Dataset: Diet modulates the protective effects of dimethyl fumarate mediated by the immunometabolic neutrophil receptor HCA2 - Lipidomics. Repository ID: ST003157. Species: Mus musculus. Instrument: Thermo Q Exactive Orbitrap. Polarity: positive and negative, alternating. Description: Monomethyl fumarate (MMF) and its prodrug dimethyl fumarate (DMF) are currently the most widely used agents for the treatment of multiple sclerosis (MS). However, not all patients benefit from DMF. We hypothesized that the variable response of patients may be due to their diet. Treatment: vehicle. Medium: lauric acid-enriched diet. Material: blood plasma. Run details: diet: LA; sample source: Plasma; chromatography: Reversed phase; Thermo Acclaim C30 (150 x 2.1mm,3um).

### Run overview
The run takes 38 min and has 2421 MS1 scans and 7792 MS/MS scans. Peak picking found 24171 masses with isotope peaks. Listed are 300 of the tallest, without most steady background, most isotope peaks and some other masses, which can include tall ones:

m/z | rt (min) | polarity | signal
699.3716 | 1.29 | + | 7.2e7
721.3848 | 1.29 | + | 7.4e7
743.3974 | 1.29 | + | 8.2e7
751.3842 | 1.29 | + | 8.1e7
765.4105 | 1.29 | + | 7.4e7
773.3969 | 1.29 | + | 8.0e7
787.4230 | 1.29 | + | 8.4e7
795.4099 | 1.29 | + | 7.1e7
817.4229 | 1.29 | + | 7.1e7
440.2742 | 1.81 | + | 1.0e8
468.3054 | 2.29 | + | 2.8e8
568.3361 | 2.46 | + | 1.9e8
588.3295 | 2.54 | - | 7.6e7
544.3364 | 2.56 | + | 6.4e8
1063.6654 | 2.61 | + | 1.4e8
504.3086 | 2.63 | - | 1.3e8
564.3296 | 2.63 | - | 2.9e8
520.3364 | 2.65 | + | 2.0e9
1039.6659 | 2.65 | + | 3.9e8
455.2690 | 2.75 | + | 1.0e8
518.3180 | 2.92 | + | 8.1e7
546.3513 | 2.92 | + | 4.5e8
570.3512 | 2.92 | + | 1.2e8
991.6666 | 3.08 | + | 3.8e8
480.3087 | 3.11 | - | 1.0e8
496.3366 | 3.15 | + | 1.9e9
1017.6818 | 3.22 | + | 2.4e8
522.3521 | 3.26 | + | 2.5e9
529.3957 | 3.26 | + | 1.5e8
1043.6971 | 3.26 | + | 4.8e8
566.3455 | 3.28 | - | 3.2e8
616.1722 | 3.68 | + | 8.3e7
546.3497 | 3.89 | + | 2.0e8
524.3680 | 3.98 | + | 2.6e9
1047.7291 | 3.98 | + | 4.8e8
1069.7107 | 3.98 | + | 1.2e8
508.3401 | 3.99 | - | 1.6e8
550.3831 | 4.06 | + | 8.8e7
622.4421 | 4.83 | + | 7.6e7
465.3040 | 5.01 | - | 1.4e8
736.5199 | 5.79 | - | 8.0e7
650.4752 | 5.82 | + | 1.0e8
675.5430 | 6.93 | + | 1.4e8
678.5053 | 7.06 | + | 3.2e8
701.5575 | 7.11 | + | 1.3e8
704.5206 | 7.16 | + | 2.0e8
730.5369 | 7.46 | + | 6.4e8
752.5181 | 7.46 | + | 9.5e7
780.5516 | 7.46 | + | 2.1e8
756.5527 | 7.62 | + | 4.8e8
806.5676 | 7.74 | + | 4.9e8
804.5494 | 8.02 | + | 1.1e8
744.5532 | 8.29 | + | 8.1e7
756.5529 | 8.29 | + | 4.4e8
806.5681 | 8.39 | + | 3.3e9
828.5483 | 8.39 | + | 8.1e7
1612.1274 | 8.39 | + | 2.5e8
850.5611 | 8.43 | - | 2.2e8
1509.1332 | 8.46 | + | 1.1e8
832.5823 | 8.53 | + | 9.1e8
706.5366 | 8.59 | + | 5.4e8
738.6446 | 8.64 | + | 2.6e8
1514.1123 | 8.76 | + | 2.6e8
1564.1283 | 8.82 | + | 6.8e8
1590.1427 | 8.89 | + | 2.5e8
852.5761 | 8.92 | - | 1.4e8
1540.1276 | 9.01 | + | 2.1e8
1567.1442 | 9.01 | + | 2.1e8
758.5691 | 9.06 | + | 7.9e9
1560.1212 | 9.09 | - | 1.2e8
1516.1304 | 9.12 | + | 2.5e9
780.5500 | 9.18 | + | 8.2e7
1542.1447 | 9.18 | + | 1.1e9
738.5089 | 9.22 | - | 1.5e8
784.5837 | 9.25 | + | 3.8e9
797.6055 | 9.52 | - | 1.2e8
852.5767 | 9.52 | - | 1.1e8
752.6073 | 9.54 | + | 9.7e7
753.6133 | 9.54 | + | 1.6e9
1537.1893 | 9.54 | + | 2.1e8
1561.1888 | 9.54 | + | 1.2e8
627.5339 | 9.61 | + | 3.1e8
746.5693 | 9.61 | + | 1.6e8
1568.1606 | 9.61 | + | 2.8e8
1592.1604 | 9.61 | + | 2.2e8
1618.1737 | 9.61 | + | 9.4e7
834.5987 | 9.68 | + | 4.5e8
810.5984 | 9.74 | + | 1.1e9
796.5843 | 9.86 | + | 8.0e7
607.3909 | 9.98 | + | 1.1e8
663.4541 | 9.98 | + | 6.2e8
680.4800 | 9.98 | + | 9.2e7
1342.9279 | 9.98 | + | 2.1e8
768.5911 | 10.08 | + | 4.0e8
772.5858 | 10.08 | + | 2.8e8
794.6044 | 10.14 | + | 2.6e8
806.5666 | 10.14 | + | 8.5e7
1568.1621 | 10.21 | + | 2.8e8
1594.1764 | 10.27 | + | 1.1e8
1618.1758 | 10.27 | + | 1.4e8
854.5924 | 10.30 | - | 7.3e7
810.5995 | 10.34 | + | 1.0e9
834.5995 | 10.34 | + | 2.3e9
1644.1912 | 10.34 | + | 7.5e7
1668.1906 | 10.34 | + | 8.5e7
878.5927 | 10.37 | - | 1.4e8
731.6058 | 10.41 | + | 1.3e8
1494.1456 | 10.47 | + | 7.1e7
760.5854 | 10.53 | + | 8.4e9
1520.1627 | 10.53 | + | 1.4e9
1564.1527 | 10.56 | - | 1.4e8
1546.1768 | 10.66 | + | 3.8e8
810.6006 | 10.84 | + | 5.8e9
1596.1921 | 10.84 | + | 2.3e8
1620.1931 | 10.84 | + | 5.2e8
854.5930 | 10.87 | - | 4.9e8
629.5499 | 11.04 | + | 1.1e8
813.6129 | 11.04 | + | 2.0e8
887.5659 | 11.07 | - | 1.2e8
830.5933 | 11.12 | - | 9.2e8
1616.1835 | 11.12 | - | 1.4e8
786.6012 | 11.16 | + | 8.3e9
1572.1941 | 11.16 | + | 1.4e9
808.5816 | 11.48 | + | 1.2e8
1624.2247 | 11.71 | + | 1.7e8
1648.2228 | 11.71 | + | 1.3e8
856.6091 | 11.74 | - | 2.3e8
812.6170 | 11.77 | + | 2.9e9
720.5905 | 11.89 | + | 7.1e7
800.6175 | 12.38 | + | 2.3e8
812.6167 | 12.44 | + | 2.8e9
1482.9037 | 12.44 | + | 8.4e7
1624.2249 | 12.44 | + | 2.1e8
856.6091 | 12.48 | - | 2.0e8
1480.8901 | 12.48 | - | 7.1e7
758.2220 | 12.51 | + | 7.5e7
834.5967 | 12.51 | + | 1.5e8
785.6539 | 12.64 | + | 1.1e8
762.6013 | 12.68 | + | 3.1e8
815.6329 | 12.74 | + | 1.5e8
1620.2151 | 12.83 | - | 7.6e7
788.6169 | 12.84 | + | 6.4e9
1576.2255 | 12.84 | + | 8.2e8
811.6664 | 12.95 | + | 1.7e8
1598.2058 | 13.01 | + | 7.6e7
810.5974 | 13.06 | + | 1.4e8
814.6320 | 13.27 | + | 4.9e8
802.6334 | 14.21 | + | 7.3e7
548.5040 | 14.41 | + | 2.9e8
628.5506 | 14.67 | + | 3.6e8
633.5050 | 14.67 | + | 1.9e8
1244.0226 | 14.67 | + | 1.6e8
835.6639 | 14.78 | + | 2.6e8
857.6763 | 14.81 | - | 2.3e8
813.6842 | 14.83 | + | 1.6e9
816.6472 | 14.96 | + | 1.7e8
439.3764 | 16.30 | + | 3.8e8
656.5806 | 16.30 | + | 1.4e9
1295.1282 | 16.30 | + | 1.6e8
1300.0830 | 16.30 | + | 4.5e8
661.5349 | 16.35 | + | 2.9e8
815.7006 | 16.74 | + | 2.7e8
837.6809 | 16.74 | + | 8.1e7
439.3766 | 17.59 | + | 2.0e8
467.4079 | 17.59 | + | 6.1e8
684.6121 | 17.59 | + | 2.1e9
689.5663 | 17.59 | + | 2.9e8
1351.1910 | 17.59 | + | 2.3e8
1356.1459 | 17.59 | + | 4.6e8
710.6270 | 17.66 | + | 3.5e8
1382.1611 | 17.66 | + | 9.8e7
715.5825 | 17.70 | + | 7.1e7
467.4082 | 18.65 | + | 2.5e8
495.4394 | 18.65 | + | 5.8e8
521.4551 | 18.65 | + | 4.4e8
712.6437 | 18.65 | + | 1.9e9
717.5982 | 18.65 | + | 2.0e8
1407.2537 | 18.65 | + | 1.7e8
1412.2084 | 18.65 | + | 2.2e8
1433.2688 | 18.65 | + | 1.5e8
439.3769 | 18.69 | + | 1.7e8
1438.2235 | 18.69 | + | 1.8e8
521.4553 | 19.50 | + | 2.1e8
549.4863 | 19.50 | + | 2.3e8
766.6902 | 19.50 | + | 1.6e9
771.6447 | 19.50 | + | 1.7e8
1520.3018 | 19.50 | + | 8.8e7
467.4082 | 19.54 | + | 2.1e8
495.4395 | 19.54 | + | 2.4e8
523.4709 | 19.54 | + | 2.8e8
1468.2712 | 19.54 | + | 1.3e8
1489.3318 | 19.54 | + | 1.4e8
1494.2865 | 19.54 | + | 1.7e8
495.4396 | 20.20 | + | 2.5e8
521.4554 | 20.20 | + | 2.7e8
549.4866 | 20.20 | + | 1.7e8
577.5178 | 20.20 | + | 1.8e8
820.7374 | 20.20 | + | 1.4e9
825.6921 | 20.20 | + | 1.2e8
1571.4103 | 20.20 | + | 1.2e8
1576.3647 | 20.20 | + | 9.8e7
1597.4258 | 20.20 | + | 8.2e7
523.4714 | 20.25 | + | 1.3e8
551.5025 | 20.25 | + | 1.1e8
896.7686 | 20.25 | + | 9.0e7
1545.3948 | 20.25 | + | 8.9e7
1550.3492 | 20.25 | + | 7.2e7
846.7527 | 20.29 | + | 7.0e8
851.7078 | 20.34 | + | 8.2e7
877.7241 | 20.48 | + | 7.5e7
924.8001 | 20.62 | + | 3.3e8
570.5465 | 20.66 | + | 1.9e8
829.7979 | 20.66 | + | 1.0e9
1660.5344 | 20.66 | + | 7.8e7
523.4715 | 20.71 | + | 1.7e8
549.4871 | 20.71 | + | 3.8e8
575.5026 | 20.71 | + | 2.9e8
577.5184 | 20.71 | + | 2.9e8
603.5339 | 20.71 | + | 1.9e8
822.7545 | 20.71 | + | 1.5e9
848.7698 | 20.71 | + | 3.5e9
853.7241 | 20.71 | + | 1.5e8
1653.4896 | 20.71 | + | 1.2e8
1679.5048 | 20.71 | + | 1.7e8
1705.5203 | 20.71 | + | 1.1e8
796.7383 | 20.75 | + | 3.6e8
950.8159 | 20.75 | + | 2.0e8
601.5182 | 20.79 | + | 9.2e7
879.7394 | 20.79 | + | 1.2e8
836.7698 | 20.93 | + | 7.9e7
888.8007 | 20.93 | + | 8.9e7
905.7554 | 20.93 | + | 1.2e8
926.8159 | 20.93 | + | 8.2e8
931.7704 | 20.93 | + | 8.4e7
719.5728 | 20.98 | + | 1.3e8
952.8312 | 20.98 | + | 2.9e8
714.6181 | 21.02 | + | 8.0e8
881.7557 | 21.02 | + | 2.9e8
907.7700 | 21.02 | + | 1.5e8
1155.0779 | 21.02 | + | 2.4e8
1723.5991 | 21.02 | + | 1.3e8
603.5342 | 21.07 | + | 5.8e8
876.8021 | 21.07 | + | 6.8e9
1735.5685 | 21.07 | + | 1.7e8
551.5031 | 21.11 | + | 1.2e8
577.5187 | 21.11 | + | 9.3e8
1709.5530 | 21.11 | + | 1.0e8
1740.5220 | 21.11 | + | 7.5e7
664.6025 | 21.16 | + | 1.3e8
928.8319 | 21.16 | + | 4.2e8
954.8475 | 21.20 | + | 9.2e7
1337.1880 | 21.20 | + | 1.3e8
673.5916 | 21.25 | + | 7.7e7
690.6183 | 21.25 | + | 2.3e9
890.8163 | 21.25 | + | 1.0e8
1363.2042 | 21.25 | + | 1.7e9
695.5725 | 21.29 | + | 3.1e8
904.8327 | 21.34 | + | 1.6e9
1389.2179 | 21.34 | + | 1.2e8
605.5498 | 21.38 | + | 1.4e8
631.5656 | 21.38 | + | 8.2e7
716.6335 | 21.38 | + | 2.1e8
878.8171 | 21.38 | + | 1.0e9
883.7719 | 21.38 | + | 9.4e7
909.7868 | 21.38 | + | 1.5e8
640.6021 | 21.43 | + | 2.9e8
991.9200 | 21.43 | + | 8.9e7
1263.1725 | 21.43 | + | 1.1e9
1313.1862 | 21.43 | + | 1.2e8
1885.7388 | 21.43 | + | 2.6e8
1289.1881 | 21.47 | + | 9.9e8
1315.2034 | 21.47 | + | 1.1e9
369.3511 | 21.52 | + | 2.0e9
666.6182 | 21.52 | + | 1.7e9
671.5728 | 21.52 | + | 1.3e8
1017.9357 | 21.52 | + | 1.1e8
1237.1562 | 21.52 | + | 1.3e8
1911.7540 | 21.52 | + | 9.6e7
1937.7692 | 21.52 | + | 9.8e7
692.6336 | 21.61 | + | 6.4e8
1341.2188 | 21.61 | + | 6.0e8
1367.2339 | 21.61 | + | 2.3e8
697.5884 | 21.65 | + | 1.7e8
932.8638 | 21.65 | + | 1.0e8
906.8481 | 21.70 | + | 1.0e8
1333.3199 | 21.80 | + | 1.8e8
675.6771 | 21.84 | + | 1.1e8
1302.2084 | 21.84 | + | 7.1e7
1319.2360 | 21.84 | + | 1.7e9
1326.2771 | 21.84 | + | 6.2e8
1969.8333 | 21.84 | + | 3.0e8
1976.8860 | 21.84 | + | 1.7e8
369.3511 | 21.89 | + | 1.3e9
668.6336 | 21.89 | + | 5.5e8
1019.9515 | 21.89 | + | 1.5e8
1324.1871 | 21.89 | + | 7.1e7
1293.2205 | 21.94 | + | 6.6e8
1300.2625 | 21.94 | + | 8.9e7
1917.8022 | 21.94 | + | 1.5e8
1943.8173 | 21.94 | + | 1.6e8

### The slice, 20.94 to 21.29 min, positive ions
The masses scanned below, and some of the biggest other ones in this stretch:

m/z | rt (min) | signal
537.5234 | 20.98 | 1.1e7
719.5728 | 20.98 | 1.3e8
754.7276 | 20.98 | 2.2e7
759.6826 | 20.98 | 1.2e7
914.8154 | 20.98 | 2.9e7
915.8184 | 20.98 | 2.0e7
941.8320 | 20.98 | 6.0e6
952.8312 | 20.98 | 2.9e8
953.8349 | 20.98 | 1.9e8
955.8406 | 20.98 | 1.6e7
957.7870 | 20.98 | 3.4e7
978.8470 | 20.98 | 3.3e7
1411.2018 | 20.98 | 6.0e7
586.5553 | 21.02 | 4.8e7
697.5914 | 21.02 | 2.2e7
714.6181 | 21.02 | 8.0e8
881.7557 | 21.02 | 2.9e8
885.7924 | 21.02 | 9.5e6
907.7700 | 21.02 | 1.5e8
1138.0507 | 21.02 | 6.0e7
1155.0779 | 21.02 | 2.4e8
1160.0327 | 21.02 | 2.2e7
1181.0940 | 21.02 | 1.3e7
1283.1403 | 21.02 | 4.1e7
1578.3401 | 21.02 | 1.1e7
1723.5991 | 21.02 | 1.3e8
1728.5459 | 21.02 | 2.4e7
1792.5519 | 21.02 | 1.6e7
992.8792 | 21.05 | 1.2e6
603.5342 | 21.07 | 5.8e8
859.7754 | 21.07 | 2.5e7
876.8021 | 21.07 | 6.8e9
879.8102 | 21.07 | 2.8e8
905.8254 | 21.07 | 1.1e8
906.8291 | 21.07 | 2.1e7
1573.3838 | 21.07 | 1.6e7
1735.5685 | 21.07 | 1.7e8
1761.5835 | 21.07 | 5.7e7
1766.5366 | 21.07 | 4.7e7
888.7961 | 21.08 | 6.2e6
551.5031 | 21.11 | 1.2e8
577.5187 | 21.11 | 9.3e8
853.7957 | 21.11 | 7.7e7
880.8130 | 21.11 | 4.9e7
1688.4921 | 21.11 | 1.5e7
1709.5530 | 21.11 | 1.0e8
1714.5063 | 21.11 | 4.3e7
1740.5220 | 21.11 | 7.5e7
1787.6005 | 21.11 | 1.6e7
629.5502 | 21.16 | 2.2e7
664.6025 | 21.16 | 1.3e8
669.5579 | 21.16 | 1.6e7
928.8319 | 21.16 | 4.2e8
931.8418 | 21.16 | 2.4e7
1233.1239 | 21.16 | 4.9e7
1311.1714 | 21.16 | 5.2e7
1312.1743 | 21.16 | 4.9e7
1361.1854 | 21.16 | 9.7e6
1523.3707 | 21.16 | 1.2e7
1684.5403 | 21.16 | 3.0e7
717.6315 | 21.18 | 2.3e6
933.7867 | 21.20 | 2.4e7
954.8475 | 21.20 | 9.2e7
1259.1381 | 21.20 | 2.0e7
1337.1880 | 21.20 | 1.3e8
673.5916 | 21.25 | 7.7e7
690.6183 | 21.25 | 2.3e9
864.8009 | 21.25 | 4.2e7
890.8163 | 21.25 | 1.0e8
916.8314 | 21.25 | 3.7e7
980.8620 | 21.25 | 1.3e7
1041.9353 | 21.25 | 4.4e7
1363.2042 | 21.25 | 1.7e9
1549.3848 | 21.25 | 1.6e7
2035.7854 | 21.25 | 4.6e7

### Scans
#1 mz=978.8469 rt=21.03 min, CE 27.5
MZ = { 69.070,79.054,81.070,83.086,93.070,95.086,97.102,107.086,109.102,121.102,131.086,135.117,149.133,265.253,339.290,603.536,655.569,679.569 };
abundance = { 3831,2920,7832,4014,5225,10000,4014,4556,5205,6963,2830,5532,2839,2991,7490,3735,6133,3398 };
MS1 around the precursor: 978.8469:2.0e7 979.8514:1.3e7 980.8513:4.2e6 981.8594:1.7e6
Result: Lipid: TG 60:7 (C63H108O6, [M+NH4]+). Sum composition; the individual chains are not resolved.
Assigned peaks: 69.070: C5H9+; 79.054: C6H7+; 81.070: C6H9+; 83.086: C6H11+; 93.070: C7H9+; 95.086: C7H11+; 97.102: C7H13+; 107.086: C8H11+; 109.102: C8H13+; 121.102: C9H13+; 131.086: C10H11+; 135.117: C10H15+; 149.133: C11H17+; 265.253: C18H33O+; 339.290: C21H39O3+; 603.536: C39H71O4+; 655.569: C43H75O4+; 679.569: C45H75O4+

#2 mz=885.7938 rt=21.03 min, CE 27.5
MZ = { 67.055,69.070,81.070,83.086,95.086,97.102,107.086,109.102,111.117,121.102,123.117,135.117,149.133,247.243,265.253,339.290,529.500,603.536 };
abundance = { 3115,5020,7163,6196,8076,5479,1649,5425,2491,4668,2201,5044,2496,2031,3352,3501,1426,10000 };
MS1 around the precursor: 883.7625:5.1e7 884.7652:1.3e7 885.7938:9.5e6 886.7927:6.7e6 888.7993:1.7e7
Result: Likely formula C57H104O6 ([M+H]+, ion C57H105O6+). (p = 0.99).
Assigned peaks: 67.055: C5H7+; 69.070: C5H9+; 81.070: C6H9+; 83.086: C6H11+; 95.086: C7H11+; 97.102: C7H13+; 107.086: C8H11+; 109.102: C8H13+; 111.117: C8H15+; 121.102: C9H13+; 123.117: C9H15+; 135.117: C10H15+; 149.133: C11H17+; 247.243: C18H31+; 265.253: C18H33O+; 339.290: C21H39O3+; 529.500: C36H65O2+; 603.536: C39H71O4+

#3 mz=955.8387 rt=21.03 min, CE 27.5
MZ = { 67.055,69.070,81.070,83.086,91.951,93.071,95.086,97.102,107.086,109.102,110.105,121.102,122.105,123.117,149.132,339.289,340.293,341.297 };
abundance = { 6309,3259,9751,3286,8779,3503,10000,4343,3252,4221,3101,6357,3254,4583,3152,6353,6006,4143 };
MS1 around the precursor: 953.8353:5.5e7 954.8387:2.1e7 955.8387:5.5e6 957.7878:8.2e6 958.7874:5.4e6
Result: Composition C60H111N2O6+; not identified further. This ion alone may not settle the call. (p = 0.94).
Assigned peaks: 67.055: C5H7+; 69.070: C5H9+; 81.070: C6H9+; 83.086: C6H11+; 93.071: C7H9+; 95.086: C7H11+; 97.102: C7H13+; 107.086: C8H11+; 109.102: C8H13+; 121.102: C9H13+; 123.117: C9H15+; 149.132: C11H17+; 339.289: C21H39O3+; 341.297: C23H37N2+

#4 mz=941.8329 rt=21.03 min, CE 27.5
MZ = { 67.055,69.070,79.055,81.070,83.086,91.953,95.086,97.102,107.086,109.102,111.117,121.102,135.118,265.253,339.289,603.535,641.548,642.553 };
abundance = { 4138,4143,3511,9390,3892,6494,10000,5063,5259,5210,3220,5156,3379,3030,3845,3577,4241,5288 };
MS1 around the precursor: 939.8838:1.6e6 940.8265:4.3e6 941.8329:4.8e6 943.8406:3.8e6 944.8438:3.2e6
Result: Composition C59H109N2O6+; not identified further. This ion alone may not settle the call. (p = 0.91).
Assigned peaks: 67.055: C5H7+; 69.070: C5H9+; 79.055: C6H7+; 81.070: C6H9+; 83.086: C6H11+; 95.086: C7H11+; 97.102: C7H13+; 107.086: C8H11+; 109.102: C8H13+; 111.117: C8H15+; 121.102: C9H13+; 135.118: C10H15+; 265.253: C18H33O+; 339.289: C21H39O3+; 642.553: C41H72NO4+

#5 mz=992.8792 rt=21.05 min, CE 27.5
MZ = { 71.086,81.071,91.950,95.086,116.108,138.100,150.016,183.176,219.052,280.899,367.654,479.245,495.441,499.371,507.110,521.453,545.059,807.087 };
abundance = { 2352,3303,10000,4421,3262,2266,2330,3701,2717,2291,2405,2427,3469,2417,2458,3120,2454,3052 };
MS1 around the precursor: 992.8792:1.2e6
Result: By mass alone: 95.086 C7H11+, 81.071 C6H9+, 71.086 C5H11+. Formula: undetermined. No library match.

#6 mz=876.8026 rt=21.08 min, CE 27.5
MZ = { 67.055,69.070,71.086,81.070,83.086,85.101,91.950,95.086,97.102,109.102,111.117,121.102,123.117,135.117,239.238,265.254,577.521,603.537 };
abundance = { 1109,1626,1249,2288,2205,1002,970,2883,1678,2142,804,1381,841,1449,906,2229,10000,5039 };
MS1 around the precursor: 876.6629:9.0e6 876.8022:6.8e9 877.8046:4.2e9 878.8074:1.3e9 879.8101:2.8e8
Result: triacylglycerol; TG 52:2; C55H102O6; [M+NH4]+. Sum composition; the individual chains are not resolved.
Assigned peaks: 67.055: C5H7+; 69.070: C5H9+; 71.086: C5H11+; 81.070: C6H9+; 83.086: C6H11+; 85.101: C6H13+; 95.086: C7H11+; 97.102: C7H13+; 109.102: C8H13+; 111.117: C8H15+; 121.102: C9H13+; 123.117: C9H15+; 135.117: C10H15+; 239.238: C16H31O+; 265.254: C18H33O+; 577.521: C37H69O4+; 603.537: C39H71O4+

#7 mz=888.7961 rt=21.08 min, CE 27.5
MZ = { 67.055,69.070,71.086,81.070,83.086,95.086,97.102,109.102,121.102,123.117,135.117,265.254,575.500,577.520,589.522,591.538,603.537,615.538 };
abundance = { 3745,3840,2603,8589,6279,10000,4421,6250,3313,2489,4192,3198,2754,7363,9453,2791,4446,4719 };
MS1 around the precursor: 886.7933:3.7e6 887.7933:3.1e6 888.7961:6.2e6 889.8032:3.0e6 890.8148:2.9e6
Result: Lipid: TG 53:3 (C56H102O6, [M+NH4]+). Sum composition; the individual chains are not resolved.
Assigned peaks: 67.055: C5H7+; 69.070: C5H9+; 71.086: C5H11+; 81.070: C6H9+; 83.086: C6H11+; 95.086: C7H11+; 97.102: C7H13+; 109.102: C8H13+; 121.102: C9H13+; 123.117: C9H15+; 135.117: C10H15+; 265.254: C18H33O+; 577.520: C37H69O4+; 589.522: C38H69O4+; 591.538: C38H71O4+; 603.537: C39H71O4+; 615.538: C40H71O4+

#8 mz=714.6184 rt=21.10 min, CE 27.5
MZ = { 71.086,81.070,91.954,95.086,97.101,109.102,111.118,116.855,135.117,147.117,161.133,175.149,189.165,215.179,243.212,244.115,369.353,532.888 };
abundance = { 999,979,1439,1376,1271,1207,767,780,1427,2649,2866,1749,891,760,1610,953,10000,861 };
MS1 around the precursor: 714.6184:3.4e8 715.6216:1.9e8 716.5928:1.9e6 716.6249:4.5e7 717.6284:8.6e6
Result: Fragments are those of a cholesteryl ester. Mass fits CE 22:6, C49H76O2, as [M+NH4]+. The chain is known only by its carbons and double bonds.
Assigned peaks: 71.086: C5H11+; 81.070: C6H9+; 95.086: C7H11+; 97.101: C7H13+; 109.102: C8H13+; 111.118: C8H15+; 135.117: C10H15+; 147.117: C11H15+; 161.133: C12H17+; 175.149: C13H19+; 189.165: C14H21+; 215.179: C16H23+; 243.212: C18H27+; 244.115: C18H14N+; 369.353: C27H45+

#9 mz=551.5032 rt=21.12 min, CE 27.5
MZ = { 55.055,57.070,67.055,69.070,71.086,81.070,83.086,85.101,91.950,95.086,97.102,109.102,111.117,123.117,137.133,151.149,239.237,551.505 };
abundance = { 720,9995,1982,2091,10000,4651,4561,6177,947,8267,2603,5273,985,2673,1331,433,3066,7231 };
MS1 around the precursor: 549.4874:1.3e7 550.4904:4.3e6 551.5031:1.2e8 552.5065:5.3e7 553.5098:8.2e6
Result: Composition C35H67O4+; not identified further. (p = 1.00). Class: Glycerolipids.
Assigned peaks: 55.055: C4H7+; 57.070: C4H9+; 67.055: C5H7+; 69.070: C5H9+; 71.086: C5H11+; 81.070: C6H9+; 83.086: C6H11+; 85.101: C6H13+; 95.086: C7H11+; 97.102: C7H13+; 109.102: C8H13+; 111.117: C8H15+; 123.117: C9H15+; 137.133: C10H17+; 151.149: C11H19+; 239.237: C16H31O+; 551.505: C35H67O4+ precursor

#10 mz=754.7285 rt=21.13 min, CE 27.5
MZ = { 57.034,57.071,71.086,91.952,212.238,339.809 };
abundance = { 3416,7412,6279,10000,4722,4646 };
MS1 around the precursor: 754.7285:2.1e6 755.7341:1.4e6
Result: Ion formula probably C47H96NO5+. (p = 0.59).
Assigned peaks: 57.034: C3H5O+; 57.071: C4H9+; 71.086: C5H11+; 212.238: C14H30N+

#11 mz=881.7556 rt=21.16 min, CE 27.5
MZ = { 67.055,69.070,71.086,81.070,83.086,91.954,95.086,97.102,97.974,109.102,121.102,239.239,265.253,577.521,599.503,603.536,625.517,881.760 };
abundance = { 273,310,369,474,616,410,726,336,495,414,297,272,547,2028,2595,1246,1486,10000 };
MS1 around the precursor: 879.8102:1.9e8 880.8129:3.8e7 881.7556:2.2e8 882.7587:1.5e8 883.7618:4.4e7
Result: Elutes with scan 6, and together they fit one molecule, C55H102O6, as [M+NH4]+ there and [M+Na]+ here. So this ion is probably C55H102NaO6+.
Assigned peaks: 67.055: C5H7+; 69.070: C5H9+; 71.086: C5H11+; 81.070: C6H9+; 83.086: C6H11+; 95.086: C7H11+; 97.102: C7H13+; 109.102: C8H13+; 121.102: C9H13+; 239.239: C16H31O+; 625.517: C39H70NaO4+; 881.760: C55H102NaO6+ precursor

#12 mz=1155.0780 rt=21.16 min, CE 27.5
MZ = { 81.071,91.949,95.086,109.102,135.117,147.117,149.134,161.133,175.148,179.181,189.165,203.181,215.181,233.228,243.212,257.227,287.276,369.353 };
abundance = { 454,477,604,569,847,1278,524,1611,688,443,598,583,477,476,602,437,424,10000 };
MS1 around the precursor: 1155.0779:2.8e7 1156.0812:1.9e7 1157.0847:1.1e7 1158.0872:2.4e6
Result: By mass alone: 161.133 C12H17+, 149.134 C11H17+, 147.117 C11H15+, 135.117 C10H15+, 109.102 C8H13+, 95.086 C7H11+. Formula: undetermined. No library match.

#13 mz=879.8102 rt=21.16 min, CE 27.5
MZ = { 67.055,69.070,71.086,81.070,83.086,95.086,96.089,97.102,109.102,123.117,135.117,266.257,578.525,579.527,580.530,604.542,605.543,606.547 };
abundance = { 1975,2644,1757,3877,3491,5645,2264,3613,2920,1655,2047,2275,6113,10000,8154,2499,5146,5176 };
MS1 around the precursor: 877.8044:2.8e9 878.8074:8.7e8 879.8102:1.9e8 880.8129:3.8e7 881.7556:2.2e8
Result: Composition C54H107N2O6+; not identified further. This ion alone may not settle the call. (p = 0.91).
Assigned peaks: 67.055: C5H7+; 69.070: C5H9+; 71.086: C5H11+; 81.070: C6H9+; 83.086: C6H11+; 95.086: C7H11+; 97.102: C7H13+; 109.102: C8H13+; 123.117: C9H15+; 135.117: C10H15+; 580.530: C36H70NO4+; 605.543: C34H73N2O6+; 606.547: C38H72NO4+

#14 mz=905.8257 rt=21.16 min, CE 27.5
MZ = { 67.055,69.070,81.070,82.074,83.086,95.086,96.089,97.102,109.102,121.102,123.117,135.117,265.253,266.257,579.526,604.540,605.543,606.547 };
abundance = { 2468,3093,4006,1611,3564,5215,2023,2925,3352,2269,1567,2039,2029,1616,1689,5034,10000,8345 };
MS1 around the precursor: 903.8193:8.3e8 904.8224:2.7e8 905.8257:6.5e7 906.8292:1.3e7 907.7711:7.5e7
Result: Composition C56H109N2O6+; not identified further. This ion alone may not settle the call. (p = 0.98).
Assigned peaks: 67.055: C5H7+; 69.070: C5H9+; 81.070: C6H9+; 83.086: C6H11+; 95.086: C7H11+; 97.102: C7H13+; 109.102: C8H13+; 121.102: C9H13+; 123.117: C9H15+; 135.117: C10H15+; 265.253: C18H33O+; 605.543: C34H73N2O6+; 606.547: C38H72NO4+

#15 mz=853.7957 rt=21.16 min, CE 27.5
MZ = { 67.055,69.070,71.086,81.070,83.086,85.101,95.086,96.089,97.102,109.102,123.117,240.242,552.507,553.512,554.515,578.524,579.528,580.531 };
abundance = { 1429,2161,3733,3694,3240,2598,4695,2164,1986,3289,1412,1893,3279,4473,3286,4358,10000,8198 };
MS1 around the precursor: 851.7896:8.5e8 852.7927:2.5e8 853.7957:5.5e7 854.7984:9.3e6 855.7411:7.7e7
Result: Ion formula probably C52H105N2O6+. This ion alone may not settle the call. (p = 0.87).
Assigned peaks: 67.055: C5H7+; 69.070: C5H9+; 71.086: C5H11+; 81.070: C6H9+; 83.086: C6H11+; 85.101: C6H13+; 95.086: C7H11+; 97.102: C7H13+; 109.102: C8H13+; 123.117: C9H15+; 554.515: C34H68NO4+; 580.531: C36H70NO4+

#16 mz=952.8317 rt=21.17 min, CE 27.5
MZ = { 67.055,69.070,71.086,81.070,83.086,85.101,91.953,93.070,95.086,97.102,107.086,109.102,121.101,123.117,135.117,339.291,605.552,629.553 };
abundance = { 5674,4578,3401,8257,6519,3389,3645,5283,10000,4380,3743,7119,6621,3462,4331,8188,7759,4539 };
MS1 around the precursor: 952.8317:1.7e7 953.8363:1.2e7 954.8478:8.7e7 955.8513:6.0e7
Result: Composition C61H110NO6+; not identified further. (p = 1.00).
Assigned peaks: 67.055: C5H7+; 69.070: C5H9+; 71.086: C5H11+; 81.070: C6H9+; 83.086: C6H11+; 85.101: C6H13+; 93.070: C7H9+; 95.086: C7H11+; 97.102: C7H13+; 107.086: C8H11+; 109.102: C8H13+; 121.101: C9H13+; 123.117: C9H15+; 135.117: C10H15+; 339.291: C21H39O3+; 605.552: C39H73O4+; 629.553: C41H73O4+

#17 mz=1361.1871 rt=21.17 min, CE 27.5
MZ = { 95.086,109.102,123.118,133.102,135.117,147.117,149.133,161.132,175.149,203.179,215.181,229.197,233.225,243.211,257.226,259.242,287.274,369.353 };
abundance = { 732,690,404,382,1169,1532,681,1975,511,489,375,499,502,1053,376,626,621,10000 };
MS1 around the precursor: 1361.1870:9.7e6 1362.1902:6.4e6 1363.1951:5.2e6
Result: By mass alone: 149.133 C11H17+, 147.117 C11H15+, 135.117 C10H15+, 109.102 C8H13+, 95.086 C7H11+. Formula: undetermined. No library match.

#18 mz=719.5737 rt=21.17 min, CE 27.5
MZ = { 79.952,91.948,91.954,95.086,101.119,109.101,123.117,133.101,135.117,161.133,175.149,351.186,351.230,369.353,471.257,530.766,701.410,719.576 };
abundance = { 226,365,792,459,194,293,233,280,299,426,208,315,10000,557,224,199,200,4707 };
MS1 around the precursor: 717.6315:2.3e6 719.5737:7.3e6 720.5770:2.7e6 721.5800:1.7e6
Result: Elutes with scan 8, and together they fit one molecule, C49H76O2, as [M+NH4]+ there and [M+Na]+ here. Likely the lipid CE 22:6 (C49H76O2, [M+Na]+). (p = 0.76).
Assigned peaks: 95.086: C7H11+; 161.133: C12H17+; 719.576: C49H76NaO2+ precursor

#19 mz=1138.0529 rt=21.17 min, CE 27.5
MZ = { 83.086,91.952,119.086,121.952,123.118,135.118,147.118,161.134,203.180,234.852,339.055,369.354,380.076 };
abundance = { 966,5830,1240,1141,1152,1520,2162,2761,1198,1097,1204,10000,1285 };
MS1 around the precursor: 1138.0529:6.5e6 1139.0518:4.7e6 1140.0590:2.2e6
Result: By mass alone: 161.134 C12H17+, 147.118 C11H15+, 135.118 C10H15+, 123.118 C9H15+, 119.086 C9H11+, 83.086 C6H11+. Formula: undetermined. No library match.

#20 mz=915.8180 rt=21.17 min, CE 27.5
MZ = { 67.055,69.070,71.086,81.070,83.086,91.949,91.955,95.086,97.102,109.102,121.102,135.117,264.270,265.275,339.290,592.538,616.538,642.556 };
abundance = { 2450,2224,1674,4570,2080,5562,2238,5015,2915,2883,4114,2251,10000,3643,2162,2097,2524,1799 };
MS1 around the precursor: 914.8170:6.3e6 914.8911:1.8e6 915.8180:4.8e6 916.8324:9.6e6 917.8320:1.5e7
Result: Ion formula probably C57H107N2O6+. This ion alone may not settle the call. (p = 0.89).
Assigned peaks: 67.055: C5H7+; 69.070: C5H9+; 71.086: C5H11+; 81.070: C6H9+; 83.086: C6H11+; 95.086: C7H11+; 97.102: C7H13+; 109.102: C8H13+; 121.102: C9H13+; 135.117: C10H15+; 264.270: C18H34N+; 339.290: C21H39O3+

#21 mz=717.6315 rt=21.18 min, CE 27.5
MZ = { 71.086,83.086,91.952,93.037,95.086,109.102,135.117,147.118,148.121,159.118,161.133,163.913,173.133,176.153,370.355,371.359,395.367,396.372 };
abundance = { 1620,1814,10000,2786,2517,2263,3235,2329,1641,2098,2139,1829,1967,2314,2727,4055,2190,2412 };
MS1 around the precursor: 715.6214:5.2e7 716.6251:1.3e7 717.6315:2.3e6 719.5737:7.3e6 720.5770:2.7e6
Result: By mass alone: 173.133 C13H17+, 161.133 C12H17+, 159.118 C12H15+, 147.118 C11H15+, 135.117 C10H15+, 109.102 C8H13+, 95.086 C7H11+, 83.086 C6H11+, 71.086 C5H11+. Formula: undetermined. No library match.

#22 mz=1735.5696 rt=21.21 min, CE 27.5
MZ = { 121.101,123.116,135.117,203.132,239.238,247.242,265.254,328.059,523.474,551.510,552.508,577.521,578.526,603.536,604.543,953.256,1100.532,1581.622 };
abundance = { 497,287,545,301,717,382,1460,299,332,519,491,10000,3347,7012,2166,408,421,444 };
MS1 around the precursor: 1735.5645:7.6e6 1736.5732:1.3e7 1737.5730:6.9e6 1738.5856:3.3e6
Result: Comes out with scan 6, and together they fit one molecule, C55H102O6, as [M+NH4]+ there and [2M+NH4]+ here. So this ion is probably C110H208NO12+.

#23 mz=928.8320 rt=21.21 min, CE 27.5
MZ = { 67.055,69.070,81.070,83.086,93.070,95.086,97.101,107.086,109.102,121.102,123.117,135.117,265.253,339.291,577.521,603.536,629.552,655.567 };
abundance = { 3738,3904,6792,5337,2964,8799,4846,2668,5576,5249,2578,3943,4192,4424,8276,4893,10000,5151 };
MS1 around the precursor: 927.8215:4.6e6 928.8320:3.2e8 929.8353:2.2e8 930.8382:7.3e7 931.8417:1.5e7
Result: Ion formula probably C59H108NO6+.

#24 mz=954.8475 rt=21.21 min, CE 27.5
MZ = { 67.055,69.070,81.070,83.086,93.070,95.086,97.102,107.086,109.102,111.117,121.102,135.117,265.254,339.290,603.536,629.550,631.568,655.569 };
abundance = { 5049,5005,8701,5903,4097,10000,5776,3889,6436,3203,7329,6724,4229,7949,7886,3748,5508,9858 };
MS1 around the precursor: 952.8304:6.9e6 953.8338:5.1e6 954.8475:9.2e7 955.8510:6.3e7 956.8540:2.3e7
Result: Level 3: TG 58:5 | C61H108O6 | [M+NH4]+. Sum composition; the individual chains are not resolved.
Assigned peaks: 67.055: C5H7+; 69.070: C5H9+; 81.070: C6H9+; 83.086: C6H11+; 93.070: C7H9+; 95.086: C7H11+; 97.102: C7H13+; 107.086: C8H11+; 109.102: C8H13+; 111.117: C8H15+; 121.102: C9H13+; 135.117: C10H15+; 265.254: C18H33O+; 339.290: C21H39O3+; 603.536: C39H71O4+; 629.550: C41H73O4+; 631.568: C41H75O4+; 655.569: C43H75O4+

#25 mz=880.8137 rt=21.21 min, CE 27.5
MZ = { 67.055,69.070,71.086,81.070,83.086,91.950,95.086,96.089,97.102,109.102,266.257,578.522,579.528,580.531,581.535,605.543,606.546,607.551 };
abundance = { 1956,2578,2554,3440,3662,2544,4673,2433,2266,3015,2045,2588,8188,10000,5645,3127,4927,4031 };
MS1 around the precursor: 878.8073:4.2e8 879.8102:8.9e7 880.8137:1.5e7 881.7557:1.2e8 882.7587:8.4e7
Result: By mass alone: 109.102 C8H13+, 97.102 C7H13+, 95.086 C7H11+, 83.086 C6H11+, 81.070 C6H9+, 71.086 C5H11+, 69.070 C5H9+, 67.055 C5H7+. Formula: undetermined. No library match.

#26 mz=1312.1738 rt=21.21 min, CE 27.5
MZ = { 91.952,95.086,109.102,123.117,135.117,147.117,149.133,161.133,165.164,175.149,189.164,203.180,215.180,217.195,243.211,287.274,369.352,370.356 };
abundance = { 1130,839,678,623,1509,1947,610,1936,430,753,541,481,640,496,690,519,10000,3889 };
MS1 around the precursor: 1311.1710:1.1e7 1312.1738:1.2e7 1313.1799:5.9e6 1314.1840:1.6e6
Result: By mass alone: 147.117 C11H15+, 135.117 C10H15+, 123.117 C9H15+, 109.102 C8H13+, 95.086 C7H11+. Formula: undetermined. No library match.

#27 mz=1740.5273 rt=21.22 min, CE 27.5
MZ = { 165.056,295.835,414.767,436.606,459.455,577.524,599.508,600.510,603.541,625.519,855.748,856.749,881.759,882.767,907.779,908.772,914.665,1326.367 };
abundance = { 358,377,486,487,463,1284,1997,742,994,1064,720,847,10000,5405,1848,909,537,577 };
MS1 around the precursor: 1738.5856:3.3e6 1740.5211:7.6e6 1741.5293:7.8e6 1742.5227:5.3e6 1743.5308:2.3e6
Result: Elutes with scan 6, and together they fit one molecule, C55H102O6, as [M+NH4]+ there and [2M+Na]+ here. That would make the ion C110H204NaO12+.

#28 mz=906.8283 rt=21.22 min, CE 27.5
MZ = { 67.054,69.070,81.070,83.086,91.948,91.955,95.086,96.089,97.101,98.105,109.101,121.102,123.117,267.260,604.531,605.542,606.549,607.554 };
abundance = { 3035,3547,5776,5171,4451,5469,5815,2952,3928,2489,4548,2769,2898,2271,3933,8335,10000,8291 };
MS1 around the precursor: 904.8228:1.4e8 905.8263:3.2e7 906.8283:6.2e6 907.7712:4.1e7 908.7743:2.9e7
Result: By mass alone: 123.117 C9H15+, 121.102 C9H13+, 109.101 C8H13+, 97.101 C7H13+, 95.086 C7H11+, 83.086 C6H11+, 81.070 C6H9+, 69.070 C5H9+, 67.054 C5H7+. Formula: undetermined. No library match.

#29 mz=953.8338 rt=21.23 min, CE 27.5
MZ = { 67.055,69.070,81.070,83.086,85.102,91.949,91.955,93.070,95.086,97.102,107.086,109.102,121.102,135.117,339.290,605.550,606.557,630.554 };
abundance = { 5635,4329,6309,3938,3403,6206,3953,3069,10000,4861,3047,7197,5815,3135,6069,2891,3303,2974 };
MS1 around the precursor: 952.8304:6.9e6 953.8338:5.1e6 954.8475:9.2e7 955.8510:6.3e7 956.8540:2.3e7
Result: Composition C61H110NO6+; not identified further. The selected precursor is its M+1 isotope peak. (p = 0.92)

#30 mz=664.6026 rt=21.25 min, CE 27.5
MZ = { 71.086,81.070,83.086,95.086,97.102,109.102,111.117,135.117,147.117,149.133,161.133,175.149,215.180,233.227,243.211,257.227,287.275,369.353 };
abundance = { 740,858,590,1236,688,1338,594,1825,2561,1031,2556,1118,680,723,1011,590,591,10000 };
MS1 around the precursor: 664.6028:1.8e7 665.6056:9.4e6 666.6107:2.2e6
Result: Lipid: CE 18:3 (C45H74O2, [M+NH4]+). The chain is known only by its carbons and double bonds.
Assigned peaks: 71.086: C5H11+; 81.070: C6H9+; 83.086: C6H11+; 95.086: C7H11+; 97.102: C7H13+; 109.102: C8H13+; 111.117: C8H15+; 135.117: C10H15+; 147.117: C11H15+; 149.133: C11H17+; 161.133: C12H17+; 175.149: C13H19+; 215.180: C16H23+; 233.227: C17H29+; 243.211: C18H27+; 257.227: C19H29+; 287.275: C21H35+; 369.353: C27H45+

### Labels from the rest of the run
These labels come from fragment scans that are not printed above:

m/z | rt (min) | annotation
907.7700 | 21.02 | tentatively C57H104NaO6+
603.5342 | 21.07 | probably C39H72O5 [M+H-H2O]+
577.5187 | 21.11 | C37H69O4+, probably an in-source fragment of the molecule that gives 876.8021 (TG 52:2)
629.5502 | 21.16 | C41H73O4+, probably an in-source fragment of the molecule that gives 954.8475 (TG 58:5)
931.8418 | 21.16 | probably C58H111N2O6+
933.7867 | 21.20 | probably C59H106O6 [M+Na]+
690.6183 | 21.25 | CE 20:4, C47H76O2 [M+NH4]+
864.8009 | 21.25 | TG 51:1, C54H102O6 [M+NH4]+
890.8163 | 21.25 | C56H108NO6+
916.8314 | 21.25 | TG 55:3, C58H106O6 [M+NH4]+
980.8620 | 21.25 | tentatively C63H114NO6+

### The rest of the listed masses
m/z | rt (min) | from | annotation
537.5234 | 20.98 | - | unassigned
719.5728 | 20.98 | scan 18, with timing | probably [M+Na]+ of the molecule that gives 714.6181 (CE 22:6)
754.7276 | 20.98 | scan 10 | tentatively C47H96NO5+
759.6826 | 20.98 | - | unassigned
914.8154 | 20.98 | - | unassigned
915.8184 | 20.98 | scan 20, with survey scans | probably an isotope peak of 914.8154, and not the ion that its scan alone suggests
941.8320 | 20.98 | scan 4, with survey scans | probably an isotope peak of 940.8305, and not the ion that its scan alone suggests
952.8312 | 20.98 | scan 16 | C61H110NO6+
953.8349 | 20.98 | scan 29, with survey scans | probably an isotope peak of 952.8312
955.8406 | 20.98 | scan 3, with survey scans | probably an isotope peak of 952.8312, and not the ion that its scan alone suggests
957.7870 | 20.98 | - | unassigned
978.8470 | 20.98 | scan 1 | TG 60:7, C63H108O6 [M+NH4]+
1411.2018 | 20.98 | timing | probably [2M+NH4]+ of the molecule that gives 714.6181 (CE 22:6)
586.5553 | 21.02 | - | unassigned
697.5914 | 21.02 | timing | probably [M+H]+ of the molecule that gives 714.6181 (CE 22:6)
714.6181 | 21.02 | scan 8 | CE 22:6, C49H76O2 [M+NH4]+
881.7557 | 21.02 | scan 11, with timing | probably [M+Na]+ of the molecule that gives 876.8021 (TG 52:2)
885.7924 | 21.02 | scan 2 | probably C57H104O6 [M+H]+
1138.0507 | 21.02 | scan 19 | unassigned
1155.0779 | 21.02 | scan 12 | unassigned
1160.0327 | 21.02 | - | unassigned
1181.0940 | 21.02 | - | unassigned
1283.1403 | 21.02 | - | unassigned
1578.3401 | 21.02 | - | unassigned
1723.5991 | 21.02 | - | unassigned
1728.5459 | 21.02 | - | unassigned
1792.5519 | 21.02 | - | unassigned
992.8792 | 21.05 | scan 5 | unassigned
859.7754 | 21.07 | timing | probably [M+H]+ of the molecule that gives 876.8021 (TG 52:2)
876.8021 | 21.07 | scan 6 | TG 52:2, C55H102O6 [M+NH4]+
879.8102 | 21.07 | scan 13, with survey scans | probably an isotope peak of 876.8021, and not the ion that its scan alone suggests
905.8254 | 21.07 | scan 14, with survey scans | probably an isotope peak of 902.8159, and not the ion that its scan alone suggests
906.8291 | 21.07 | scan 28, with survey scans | probably an isotope peak of 902.8159
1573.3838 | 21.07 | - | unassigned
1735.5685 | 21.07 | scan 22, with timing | probably [2M+NH4]+ of the molecule that gives 876.8021 (TG 52:2)
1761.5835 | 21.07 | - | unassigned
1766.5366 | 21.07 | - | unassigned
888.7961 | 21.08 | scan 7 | TG 53:3, C56H102O6 [M+NH4]+
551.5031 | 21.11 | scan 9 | C35H67O4+
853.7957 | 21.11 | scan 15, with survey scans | probably an isotope peak of 850.7864, and not the ion that its scan alone suggests
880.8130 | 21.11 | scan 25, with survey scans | probably an isotope peak of 876.8021
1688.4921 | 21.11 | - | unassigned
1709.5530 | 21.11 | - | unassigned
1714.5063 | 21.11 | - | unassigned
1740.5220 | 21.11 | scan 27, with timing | probably [2M+Na]+ of the molecule that gives 876.8021 (TG 52:2)
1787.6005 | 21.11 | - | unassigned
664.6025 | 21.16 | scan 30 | CE 18:3, C45H74O2 [M+NH4]+
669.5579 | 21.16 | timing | probably [M+Na]+ of the molecule that gives 664.6025 (CE 18:3)
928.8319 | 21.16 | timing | probably [M+NH4]+ of the molecule that gives 933.7867 (C59H106O6)
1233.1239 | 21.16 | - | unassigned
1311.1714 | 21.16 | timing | probably [2M+NH4]+ of the molecule that gives 664.6025 (CE 18:3)
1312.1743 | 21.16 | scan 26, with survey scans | probably an isotope peak of 1311.1714
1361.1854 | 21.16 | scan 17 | unassigned
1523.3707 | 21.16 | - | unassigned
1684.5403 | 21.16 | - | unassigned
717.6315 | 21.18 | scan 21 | unassigned
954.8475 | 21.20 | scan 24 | TG 58:5, C61H108O6 [M+NH4]+
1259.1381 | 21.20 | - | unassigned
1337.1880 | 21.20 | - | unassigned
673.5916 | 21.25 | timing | probably [M+H]+ of the molecule that gives 690.6183 (CE 20:4)
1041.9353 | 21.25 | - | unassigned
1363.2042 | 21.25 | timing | probably [2M+NH4]+ of the molecule that gives 690.6183 (CE 20:4)
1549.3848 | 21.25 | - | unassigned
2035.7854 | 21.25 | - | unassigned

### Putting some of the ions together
- At 21.02 min, 4 masses probably come from one molecule, CE 22:6 (C49H76O2): 714.6181 [M+NH4]+, 697.5914 [M+H]+, 719.5728 [M+Na]+ and 1411.2018 [2M+NH4]+.
- At 21.07 min, 6 masses probably come from one molecule, TG 52:2 (C55H102O6): 876.8021 [M+NH4]+, 859.7754 [M+H]+, 881.7557 [M+Na]+, 1740.5220 [2M+Na]+, 1735.5685 [2M+NH4]+ and 577.5187 fragment.
- At 21.16 min, 3 masses probably come from one molecule, CE 18:3 (C45H74O2): 664.6025 [M+NH4]+, 669.5579 [M+Na]+ and 1311.1714 [2M+NH4]+.
- At 21.20 min, 2 masses probably come from one molecule, TG 58:5 (C61H108O6): 954.8475 [M+NH4]+ and 629.5502 fragment.
- At 21.20 min, 2 masses probably come from one molecule, C59H106O6: 933.7867 [M+Na]+ and 928.8319 [M+NH4]+.
- At 21.25 min, 3 masses probably come from one molecule, CE 20:4 (C47H76O2): 690.6183 [M+NH4]+, 673.5916 [M+H]+ and 1363.2042 [2M+NH4]+.